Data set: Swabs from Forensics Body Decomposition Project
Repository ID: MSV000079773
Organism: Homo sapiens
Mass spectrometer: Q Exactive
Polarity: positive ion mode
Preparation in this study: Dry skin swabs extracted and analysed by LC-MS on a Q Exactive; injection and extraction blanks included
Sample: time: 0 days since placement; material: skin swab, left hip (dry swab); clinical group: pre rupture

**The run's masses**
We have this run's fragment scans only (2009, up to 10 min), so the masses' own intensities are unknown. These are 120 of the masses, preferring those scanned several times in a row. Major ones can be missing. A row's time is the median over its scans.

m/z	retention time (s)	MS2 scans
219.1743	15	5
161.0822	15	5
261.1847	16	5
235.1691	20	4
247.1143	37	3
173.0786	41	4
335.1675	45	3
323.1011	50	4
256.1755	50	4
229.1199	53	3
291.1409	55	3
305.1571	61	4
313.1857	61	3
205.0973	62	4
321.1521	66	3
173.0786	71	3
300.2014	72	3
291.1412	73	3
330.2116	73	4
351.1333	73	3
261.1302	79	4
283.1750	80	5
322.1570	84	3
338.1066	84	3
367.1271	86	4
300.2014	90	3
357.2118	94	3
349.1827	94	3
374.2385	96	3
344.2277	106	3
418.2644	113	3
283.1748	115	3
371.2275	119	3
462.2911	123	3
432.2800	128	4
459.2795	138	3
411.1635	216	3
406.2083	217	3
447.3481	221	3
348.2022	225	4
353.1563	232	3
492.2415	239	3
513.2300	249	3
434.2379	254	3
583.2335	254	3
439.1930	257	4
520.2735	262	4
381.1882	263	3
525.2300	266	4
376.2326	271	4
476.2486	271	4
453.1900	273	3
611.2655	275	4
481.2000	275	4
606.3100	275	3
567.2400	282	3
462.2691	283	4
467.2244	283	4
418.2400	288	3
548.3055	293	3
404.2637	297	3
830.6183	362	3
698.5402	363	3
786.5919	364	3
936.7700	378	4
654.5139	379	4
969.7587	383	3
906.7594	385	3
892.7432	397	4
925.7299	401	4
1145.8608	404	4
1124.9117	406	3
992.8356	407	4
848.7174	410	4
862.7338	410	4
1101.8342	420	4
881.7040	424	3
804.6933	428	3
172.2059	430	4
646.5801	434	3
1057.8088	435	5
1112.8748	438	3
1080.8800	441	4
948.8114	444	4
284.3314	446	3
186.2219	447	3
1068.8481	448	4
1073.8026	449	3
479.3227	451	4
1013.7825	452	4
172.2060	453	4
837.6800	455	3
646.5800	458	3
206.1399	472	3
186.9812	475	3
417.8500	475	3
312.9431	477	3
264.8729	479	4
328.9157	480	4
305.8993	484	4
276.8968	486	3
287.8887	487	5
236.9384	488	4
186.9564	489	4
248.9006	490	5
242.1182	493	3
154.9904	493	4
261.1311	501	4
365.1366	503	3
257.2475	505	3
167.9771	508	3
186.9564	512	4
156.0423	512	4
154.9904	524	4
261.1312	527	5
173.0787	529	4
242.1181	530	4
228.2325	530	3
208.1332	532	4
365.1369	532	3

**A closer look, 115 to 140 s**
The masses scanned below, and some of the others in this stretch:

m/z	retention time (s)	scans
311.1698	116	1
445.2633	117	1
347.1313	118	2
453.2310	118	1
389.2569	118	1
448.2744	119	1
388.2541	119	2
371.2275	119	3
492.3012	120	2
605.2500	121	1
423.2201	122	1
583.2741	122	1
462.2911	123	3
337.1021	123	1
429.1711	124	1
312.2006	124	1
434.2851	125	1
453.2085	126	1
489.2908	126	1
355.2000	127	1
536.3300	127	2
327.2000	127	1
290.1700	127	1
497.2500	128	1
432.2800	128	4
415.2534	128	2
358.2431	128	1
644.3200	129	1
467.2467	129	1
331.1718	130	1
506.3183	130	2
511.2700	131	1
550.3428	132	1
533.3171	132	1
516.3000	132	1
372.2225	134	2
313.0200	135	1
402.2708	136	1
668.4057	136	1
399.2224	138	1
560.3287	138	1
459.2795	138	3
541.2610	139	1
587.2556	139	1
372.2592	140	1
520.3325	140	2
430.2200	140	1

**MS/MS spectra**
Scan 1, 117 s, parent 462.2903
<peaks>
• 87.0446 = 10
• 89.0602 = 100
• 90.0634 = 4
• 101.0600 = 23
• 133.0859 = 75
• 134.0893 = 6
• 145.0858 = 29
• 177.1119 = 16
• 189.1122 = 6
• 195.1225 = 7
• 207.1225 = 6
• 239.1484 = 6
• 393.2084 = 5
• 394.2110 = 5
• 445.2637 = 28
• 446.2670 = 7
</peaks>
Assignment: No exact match. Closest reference: undecaethylene glycol, OCCOCCOCCOCCOCCOCCOCCOCCOCCOCCOCCO ([M+NH4]+ 520.3328), shifted by -58.0419 (-C3H6O). Formula C19H40O11, [M+NH4]+. Treat the relationship as a lead only.
Annotated peaks:
- 87.0446 = C4H7O2+
- 89.0602 = C4H9O2+
- 445.2637 = C19H41O11+ (loss of NH3)

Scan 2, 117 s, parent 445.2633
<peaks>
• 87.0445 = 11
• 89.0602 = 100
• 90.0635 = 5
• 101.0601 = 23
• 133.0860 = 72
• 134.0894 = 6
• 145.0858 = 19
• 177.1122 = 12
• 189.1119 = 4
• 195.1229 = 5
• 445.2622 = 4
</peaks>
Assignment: Ion C19H41O11+, likely [M+H]+ of C19H40O11; structure open. Likely class: Glycerolipids.
Annotated peaks:
- 87.0445 = C4H7O2+
- 89.0602 = C4H9O2+
- 101.0601 = C5H9O2+
- 145.0858 = C7H13O3+
- 189.1119 = C9H17O4+
- 195.1229 = C8H19O5+
- 445.2622 = C19H41O11+ (precursor)

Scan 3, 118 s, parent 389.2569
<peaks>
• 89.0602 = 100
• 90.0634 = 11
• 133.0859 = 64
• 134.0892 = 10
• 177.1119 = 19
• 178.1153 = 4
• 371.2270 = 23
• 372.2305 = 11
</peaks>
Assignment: Likely Octaethylene glycol, OCCOCCOCCOCCOCCOCCOCCOCCO (C16H34O9, [M+NH4]+). Likely class: Organooxygen compounds. The selected precursor is its M+1 isotope peak.

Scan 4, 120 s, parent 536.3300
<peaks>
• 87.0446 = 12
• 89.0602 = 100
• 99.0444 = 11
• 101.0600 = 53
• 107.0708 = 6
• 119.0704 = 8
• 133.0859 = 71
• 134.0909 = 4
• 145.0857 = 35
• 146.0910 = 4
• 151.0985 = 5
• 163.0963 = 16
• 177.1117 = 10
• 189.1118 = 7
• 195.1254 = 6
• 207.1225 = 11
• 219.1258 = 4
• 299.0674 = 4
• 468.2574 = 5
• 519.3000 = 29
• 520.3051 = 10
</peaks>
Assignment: Ion C22H50NO13+, likely [M+NH4]+ of C22H46O13; structure open.
Annotated peaks:
- 87.0446 = C4H7O2+
- 89.0602 = C4H9O2+
- 99.0444 = C5H7O2+
- 101.0600 = C5H9O2+
- 107.0708 = C4H11O3+
- 119.0704 = C5H11O3+
- 145.0857 = C7H13O3+
- 163.0963 = C7H15O4+
- 189.1118 = C9H17O4+
- 207.1225 = C9H19O5+
- 519.3000 = C22H47O13+ (loss of NH3)
Possible structures for C22H46O13 [M+NH4]+ (probability):
- OCCOCCOCCOCCOCC(O)COCC(O)COCCOCCOCCOCCO (in silico) 0.09
- OCCOCCOCCOCC(O)COCCOCCOCC(O)COCCOCCOCCO (in silico) 0.05
- OCCOCC(COCCO)(COCCO)COCC(COCCO)(COCCO)COCCO 0.03
- something else 0.83

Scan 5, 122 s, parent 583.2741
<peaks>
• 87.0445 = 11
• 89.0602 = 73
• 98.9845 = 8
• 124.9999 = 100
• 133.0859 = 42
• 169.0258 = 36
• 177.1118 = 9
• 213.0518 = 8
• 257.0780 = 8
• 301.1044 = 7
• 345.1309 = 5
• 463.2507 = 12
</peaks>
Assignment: Ion C22H48O15P+, likely [M+H]+ of C22H47O15P; structure open. Likely class: Organic phosphoric acids and derivatives.
Annotated peaks:
- 87.0445 = C4H7O2+
- 89.0602 = C4H9O2+
- 98.9845 = H4O4P+
- 124.9999 = C2H6O4P+
- 169.0258 = C4H10O5P+
- 213.0518 = C6H14O6P+
- 257.0780 = C8H18O7P+
- 301.1044 = C10H22O8P+
- 345.1309 = C12H26O9P+
Possible structures for C22H47O15P [M+H]+ (probability):
- O=P(O)(O)OCCOCCOCCOCCOCCOCCOCCOCCOCCOCCOCCO (in silico) 0.20
- something else 0.80

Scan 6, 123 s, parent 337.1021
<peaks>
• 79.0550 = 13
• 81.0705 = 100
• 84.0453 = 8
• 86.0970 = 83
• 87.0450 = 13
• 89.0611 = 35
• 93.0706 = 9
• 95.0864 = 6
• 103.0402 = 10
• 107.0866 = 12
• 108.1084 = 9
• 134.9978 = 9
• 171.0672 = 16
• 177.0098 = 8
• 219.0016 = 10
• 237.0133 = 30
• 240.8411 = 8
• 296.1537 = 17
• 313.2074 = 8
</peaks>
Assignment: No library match. Formula: undetermined. Small ions: 95.0864 C7H11+, 93.0706 C7H9+, 87.0450 C4H7O2+, 86.0970 C5H12N+, 84.0453 C4H6NO+, 81.0705 C6H9+, 79.0550 C6H7+. Possible markers: 86.0970 (leucine or isoleucine immonium).

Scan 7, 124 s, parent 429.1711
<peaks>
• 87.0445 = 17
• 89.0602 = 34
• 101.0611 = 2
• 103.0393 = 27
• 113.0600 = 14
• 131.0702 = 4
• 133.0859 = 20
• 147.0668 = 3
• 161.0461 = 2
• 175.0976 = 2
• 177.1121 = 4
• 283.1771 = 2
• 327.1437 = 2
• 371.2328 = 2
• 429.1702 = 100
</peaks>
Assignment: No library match. Candidate ion formulas, none certain: C15H29N2O12+, score 0.47. Small ions: 147.0668 C7H7N4+, 113.0600 C6H9O2+, 103.0393 C4H7O3+, 89.0602 C4H9O2+, 87.0445 C4H7O2+. Possible markers: 89.0602 (polyethylene glycol unit).

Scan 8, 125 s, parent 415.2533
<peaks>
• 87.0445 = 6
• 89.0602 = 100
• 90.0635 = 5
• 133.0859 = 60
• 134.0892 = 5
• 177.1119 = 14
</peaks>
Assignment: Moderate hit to Nonaethylene glycol, OCCOCCOCCOCCOCCOCCOCCOCCOCCO; C18H38O10 as [M+H]+. The formula is firmer than the structure. Compound class: Organic oxygen compounds / Organooxygen compounds.
Annotated peaks:
- 87.0445 = C4H7O2+
- 89.0602 = C4H9O2+

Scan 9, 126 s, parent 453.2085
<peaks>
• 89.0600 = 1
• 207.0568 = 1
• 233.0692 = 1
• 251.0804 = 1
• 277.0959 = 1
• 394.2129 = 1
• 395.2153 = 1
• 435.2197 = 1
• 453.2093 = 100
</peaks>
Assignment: Appears at about the same time as scan 8, and together they fit one molecule, C18H38O10, as [M+H]+ there and [M+K]+ here. That would make the ion C18H38KO10+.

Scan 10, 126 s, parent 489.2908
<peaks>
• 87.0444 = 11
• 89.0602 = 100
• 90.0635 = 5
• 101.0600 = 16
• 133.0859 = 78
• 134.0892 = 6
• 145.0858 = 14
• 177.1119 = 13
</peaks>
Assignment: Ion formula C21H45O12+; adduct and structure open.
Annotated peaks:
- 87.0444 = C4H7O2+
- 89.0602 = C4H9O2+
- 101.0600 = C5H9O2+
- 145.0858 = C7H13O3+

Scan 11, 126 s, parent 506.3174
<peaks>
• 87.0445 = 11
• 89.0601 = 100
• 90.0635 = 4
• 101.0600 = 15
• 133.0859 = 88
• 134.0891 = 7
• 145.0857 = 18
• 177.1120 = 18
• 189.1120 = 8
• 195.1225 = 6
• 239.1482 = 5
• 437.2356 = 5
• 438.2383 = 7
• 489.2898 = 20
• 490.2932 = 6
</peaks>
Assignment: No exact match. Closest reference: undecaethylene glycol, OCCOCCOCCOCCOCCOCCOCCOCCOCCOCCOCCO ([M+NH4]+ 520.3328), shifted by -14.0157 (-CH2). Ion C21H48NO12+, neutral C21H44O12. The link is tentative.
Annotated peaks:
- 87.0445 = C4H7O2+
- 89.0601 = C4H9O2+
- 489.2898 = C21H45O12+ (loss of NH3)

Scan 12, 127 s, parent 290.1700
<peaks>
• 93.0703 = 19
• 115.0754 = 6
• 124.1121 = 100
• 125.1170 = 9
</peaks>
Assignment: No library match. Candidate ion formulas, none certain: C12H24N3O5+, score 0.15. Small ions: 124.1121 C8H14N+, 93.0703 C7H9+.

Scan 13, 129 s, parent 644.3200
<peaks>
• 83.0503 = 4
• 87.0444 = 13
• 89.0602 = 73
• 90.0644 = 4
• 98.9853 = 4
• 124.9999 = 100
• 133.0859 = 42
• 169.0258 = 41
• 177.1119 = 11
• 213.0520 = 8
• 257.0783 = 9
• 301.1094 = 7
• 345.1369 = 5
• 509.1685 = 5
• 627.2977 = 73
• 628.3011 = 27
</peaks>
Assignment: Ion C24H55NO16P+, likely [M+NH4]+ of C24H51O16P; structure open. Likely class: Organic phosphoric acids and derivatives.
Annotated peaks:
- 83.0503 = C5H7O+
- 87.0444 = C4H7O2+
- 89.0602 = C4H9O2+
- 98.9853 = H4O4P+
- 124.9999 = C2H6O4P+
- 169.0258 = C4H10O5P+
- 213.0520 = C6H14O6P+
- 257.0783 = C8H18O7P+
- 627.2977 = C24H52O16P+ (loss of NH3)
Possible structures for C24H51O16P [M+NH4]+ (probability):
- O=P(O)(O)OCCOCCOCCOCCOCCOCCOCCOCCOCCOCCOCCOCCO (in silico) 0.06
- O=P(O)(OCCOCCOCCOCCOCCOCCO)OCCOCCOCCOCCOCCOCCO (in silico) 0.04
- something else 0.90

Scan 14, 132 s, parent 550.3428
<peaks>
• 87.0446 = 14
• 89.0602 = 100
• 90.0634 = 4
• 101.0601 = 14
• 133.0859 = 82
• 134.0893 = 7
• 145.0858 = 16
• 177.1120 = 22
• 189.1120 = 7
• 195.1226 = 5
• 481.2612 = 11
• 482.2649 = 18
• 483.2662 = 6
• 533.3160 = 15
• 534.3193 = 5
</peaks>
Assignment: Tentatively OCCOCCOCCOCC(COCCOCCO)(COCCOCCO)COCCOCCO or a related isomer (C23H48O13, [M+NH4]+).
Annotated peaks:
- 87.0446 = C4H7O2+
- 89.0602 = C4H9O2+
- 101.0601 = C5H9O2+
- 145.0858 = C7H13O3+
- 189.1120 = C9H17O4+
- 195.1226 = C8H19O5+
- 533.3160 = C23H49O13+ (loss of NH3)

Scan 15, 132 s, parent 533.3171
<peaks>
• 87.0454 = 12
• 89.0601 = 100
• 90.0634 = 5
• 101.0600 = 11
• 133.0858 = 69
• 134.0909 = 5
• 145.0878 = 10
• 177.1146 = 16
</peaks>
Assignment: Comes out with scan 14, and the two masses fit one molecule, C23H48O13, as [M+NH4]+ there and [M+H]+ here. The ion is then C23H49O13+.
Annotated peaks:
- 89.0601 = C4H9O2+
- 101.0600 = C5H9O2+

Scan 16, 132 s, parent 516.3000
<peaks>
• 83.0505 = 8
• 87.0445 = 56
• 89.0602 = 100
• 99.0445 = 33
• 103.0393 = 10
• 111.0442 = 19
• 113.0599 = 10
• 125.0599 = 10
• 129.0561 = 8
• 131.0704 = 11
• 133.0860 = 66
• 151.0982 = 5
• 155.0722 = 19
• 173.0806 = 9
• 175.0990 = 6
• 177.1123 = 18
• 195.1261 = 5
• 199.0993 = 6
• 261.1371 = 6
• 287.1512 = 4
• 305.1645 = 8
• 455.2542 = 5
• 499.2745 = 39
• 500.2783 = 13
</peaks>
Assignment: Tentative composition C22H46NO12+.
Annotated peaks:
- 87.0445 = C4H7O2+
- 89.0602 = C4H9O2+
- 99.0445 = C5H7O2+
- 103.0393 = C4H7O3+
- 111.0442 = C6H7O2+
- 113.0599 = C6H9O2+
- 125.0599 = C7H9O2+
- 131.0704 = C6H11O3+
- 173.0806 = C8H13O4+
- 499.2745 = C22H43O12+ (loss of NH3)
Possible structures for C22H42O12 [M+NH4]+ (probability):
- OCCOCCOCCOCCOC1COC2C(OCCOCCOCCOCCO)COC12 0.28
- O=C(CCCCC(=O)OCCOCCOCCOCCO)OCCOCCOCCOCCO 0.06
- OCCOCCOCCOCCOCCOC1COC2C(OCCOCCOCCO)COC12 (in silico) 0.03
- something else 0.63

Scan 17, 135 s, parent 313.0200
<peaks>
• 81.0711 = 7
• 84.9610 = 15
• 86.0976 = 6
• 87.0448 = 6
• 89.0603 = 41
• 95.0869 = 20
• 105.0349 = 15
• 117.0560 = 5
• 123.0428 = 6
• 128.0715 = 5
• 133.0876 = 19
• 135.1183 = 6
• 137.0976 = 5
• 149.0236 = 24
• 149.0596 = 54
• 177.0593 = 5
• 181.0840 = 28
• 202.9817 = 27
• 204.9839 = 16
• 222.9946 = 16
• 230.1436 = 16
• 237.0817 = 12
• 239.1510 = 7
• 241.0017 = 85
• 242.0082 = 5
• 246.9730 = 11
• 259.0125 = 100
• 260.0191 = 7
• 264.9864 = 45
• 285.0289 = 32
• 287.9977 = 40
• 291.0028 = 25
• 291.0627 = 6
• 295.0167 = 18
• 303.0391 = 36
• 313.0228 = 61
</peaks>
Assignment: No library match. Formula: undetermined. Small ions: 89.0603 C4H9O2+, 87.0448 C4H7O2+. Possible markers: 89.0603 (polyethylene glycol unit).

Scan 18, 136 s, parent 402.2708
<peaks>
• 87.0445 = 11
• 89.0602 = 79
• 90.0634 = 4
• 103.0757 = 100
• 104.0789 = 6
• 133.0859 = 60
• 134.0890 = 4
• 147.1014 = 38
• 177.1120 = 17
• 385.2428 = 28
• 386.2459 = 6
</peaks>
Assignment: Likely COCCOCCOCCOCCOCCOCCOCCOCCO (C17H36O9, [M+NH4]+). Likely class: Organooxygen compounds.
Annotated peaks:
- 87.0445 = C4H7O2+
- 89.0602 = C4H9O2+
- 103.0757 = C5H11O2+ (*CCOCCOC)
- 147.1014 = C7H15O3+ (*CCOCCOCCOC)
- 385.2428 = C17H37O9+ (loss of NH3)
Possible structures for C17H36O9 [M+NH4]+ (probability):
- COCCOCCOCCOCCOCCOCCOCCOCCO 0.77
- something else 0.23

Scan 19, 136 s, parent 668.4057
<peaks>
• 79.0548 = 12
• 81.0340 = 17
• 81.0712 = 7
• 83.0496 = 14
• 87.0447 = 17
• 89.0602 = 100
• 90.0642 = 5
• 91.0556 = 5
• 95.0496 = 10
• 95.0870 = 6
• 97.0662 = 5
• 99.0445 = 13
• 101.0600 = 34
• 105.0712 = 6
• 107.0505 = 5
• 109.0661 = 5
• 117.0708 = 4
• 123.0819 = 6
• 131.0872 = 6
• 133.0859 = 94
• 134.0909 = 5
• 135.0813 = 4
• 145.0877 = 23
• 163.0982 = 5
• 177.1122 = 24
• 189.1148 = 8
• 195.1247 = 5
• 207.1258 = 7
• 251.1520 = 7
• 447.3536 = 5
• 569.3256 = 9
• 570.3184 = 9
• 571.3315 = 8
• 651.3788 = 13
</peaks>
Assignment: Ion C28H62NO16+, likely [M+NH4]+ of C28H58O16; structure open.
Annotated peaks:
- 79.0548 = C6H7+
- 81.0340 = C5H5O+
- 83.0496 = C5H7O+
- 87.0447 = C4H7O2+
- 89.0602 = C4H9O2+
- 95.0496 = C6H7O+
- 99.0445 = C5H7O2+
- 101.0600 = C5H9O2+
- 117.0708 = C9H9+
- 135.0813 = C9H11O+
- 571.3315 = C26H51O13+
- 651.3788 = C28H59O16+ (loss of NH3)

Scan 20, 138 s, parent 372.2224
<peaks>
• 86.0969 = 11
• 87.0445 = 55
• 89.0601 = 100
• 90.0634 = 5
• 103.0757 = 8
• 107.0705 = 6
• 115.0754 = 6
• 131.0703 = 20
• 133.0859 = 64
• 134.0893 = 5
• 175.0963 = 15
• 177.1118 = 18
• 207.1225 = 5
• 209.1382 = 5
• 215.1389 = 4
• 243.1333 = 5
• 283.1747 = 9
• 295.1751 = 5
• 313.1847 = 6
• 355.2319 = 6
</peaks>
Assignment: Ion C15H34NO9+, likely [M+NH4]+ of C15H30O9; structure open. Likely class: Carboxylic acids and derivatives. A better scan would help confirm this.
Annotated peaks:
- 87.0445 = C4H7O2+
- 89.0601 = C4H9O2+
- 103.0757 = C5H11O2+
- 107.0705 = C4H11O3+
- 115.0754 = C6H11O2+
- 131.0703 = C6H11O3+
- 175.0963 = C8H15O4+
- 207.1225 = C9H19O5+ (loss of C6H15NO4)
- 209.1382 = C9H21O5+ (loss of C6H13NO4)
- 283.1747 = C12H27O7+ (loss of C3H7NO2)
- 295.1751 = C13H27O7+ (loss of C2H7NO2)
- 313.1847 = C13H29O8+ (loss of C2H5NO)
Possible structures for C15H30O9 [M+NH4]+ (probability):
- O=C(O)CCOCCOCCOCCOCCOCCOCCO 0.35
- COC(=O)COCCOCCOCCOCCOCCOCCO 0.07
- something else 0.58

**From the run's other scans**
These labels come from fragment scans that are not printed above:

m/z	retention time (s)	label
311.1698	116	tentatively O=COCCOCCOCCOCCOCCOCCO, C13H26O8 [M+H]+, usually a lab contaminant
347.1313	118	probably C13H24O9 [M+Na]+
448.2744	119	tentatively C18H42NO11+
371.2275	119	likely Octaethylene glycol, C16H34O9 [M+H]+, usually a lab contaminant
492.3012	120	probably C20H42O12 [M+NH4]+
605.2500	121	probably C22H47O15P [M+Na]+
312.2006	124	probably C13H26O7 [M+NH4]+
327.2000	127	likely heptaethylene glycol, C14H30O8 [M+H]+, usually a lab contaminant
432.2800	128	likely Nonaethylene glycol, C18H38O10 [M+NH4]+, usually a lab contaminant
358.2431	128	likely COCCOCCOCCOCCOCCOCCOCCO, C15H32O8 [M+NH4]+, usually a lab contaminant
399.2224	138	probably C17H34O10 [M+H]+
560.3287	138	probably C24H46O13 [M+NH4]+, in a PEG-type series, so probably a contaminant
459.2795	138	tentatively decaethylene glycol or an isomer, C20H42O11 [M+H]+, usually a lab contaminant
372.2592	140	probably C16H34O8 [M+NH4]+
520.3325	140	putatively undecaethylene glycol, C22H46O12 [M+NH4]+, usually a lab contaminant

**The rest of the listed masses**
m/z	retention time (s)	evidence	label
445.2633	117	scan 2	probably C19H40O11 [M+H]+, in a PEG-type series, so probably a contaminant
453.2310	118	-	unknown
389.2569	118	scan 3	perhaps an isotope peak of C16H38NO9+
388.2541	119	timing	probably [M+NH4]+ of the molecule that gives 371.2275 (likely Octaethylene glycol), usually a lab contaminant
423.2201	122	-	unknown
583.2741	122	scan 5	probably C22H47O15P [M+H]+
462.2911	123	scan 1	probably C19H40O11 [M+NH4]+, in a PEG-type series, so probably a contaminant
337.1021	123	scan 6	unknown
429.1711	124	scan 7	unknown
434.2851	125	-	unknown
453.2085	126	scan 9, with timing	probably [M+K]+ of the molecule that gives 432.2800 (likely Nonaethylene glycol), usually a lab contaminant
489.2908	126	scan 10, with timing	probably [M+H]+ of the molecule that gives 506.3183 (C21H44O12), in a PEG-type series, so probably a contaminant
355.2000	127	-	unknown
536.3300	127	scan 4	probably C22H46O13 [M+NH4]+
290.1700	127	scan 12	unknown
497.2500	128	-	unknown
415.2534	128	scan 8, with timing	probably [M+H]+ of the molecule that gives 432.2800 (likely Nonaethylene glycol), usually a lab contaminant
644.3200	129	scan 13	probably C24H51O16P [M+NH4]+
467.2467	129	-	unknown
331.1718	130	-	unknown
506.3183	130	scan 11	probably C21H44O12 [M+NH4]+, in a PEG-type series, so probably a contaminant
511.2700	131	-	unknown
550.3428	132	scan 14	tentatively OCCOCCOCCOCC(COCCOCCO)(COCCOCCO)COCCOCCO or an isomer, C23H48O13 [M+NH4]+, usually a lab contaminant
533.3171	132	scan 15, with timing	probably [M+H]+ of the molecule that gives 550.3428 (tentatively OCCOCCOCCOCC(COCCOCCO)(COCCOCCO)COCCOCCO or an isomer), usually a lab contaminant
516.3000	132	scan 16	tentatively C22H46NO12+
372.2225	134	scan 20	probably C15H30O9 [M+NH4]+, in a PEG-type series, so probably a contaminant
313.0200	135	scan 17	unknown
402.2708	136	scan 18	likely COCCOCCOCCOCCOCCOCCOCCOCCO, C17H36O9 [M+NH4]+, usually a lab contaminant
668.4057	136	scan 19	probably C28H58O16 [M+NH4]+
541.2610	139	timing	probably [M+K]+ of the molecule that gives 520.3325 (putatively undecaethylene glycol), usually a lab contaminant
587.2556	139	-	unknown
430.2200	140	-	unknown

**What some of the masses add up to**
- At 119 s, 2 masses probably come from one molecule, likely Octaethylene glycol (C16H34O9), usually a lab contaminant: 371.2275 [M+H]+ and 388.2541 [M+NH4]+.
- At 128 s, 3 masses probably come from one molecule, likely Nonaethylene glycol (C18H38O10), usually a lab contaminant: 432.2800 [M+NH4]+, 415.2534 [M+H]+ and 453.2085 [M+K]+.
- At 130 s, 2 masses probably come from one molecule, C21H44O12, in a PEG-type series, so probably a contaminant: 506.3183 [M+NH4]+ and 489.2908 [M+H]+.
- At 132 s, 2 masses probably come from one molecule, tentatively OCCOCCOCCOCC(COCCOCCO)(COCCOCCO)COCCOCCO or an isomer (C23H48O13), usually a lab contaminant: 550.3428 [M+NH4]+ and 533.3171 [M+H]+.
- At 140 s, 2 masses probably come from one molecule, putatively undecaethylene glycol (C22H46O12), usually a lab contaminant: 520.3325 [M+NH4]+ and 541.2610 [M+K]+.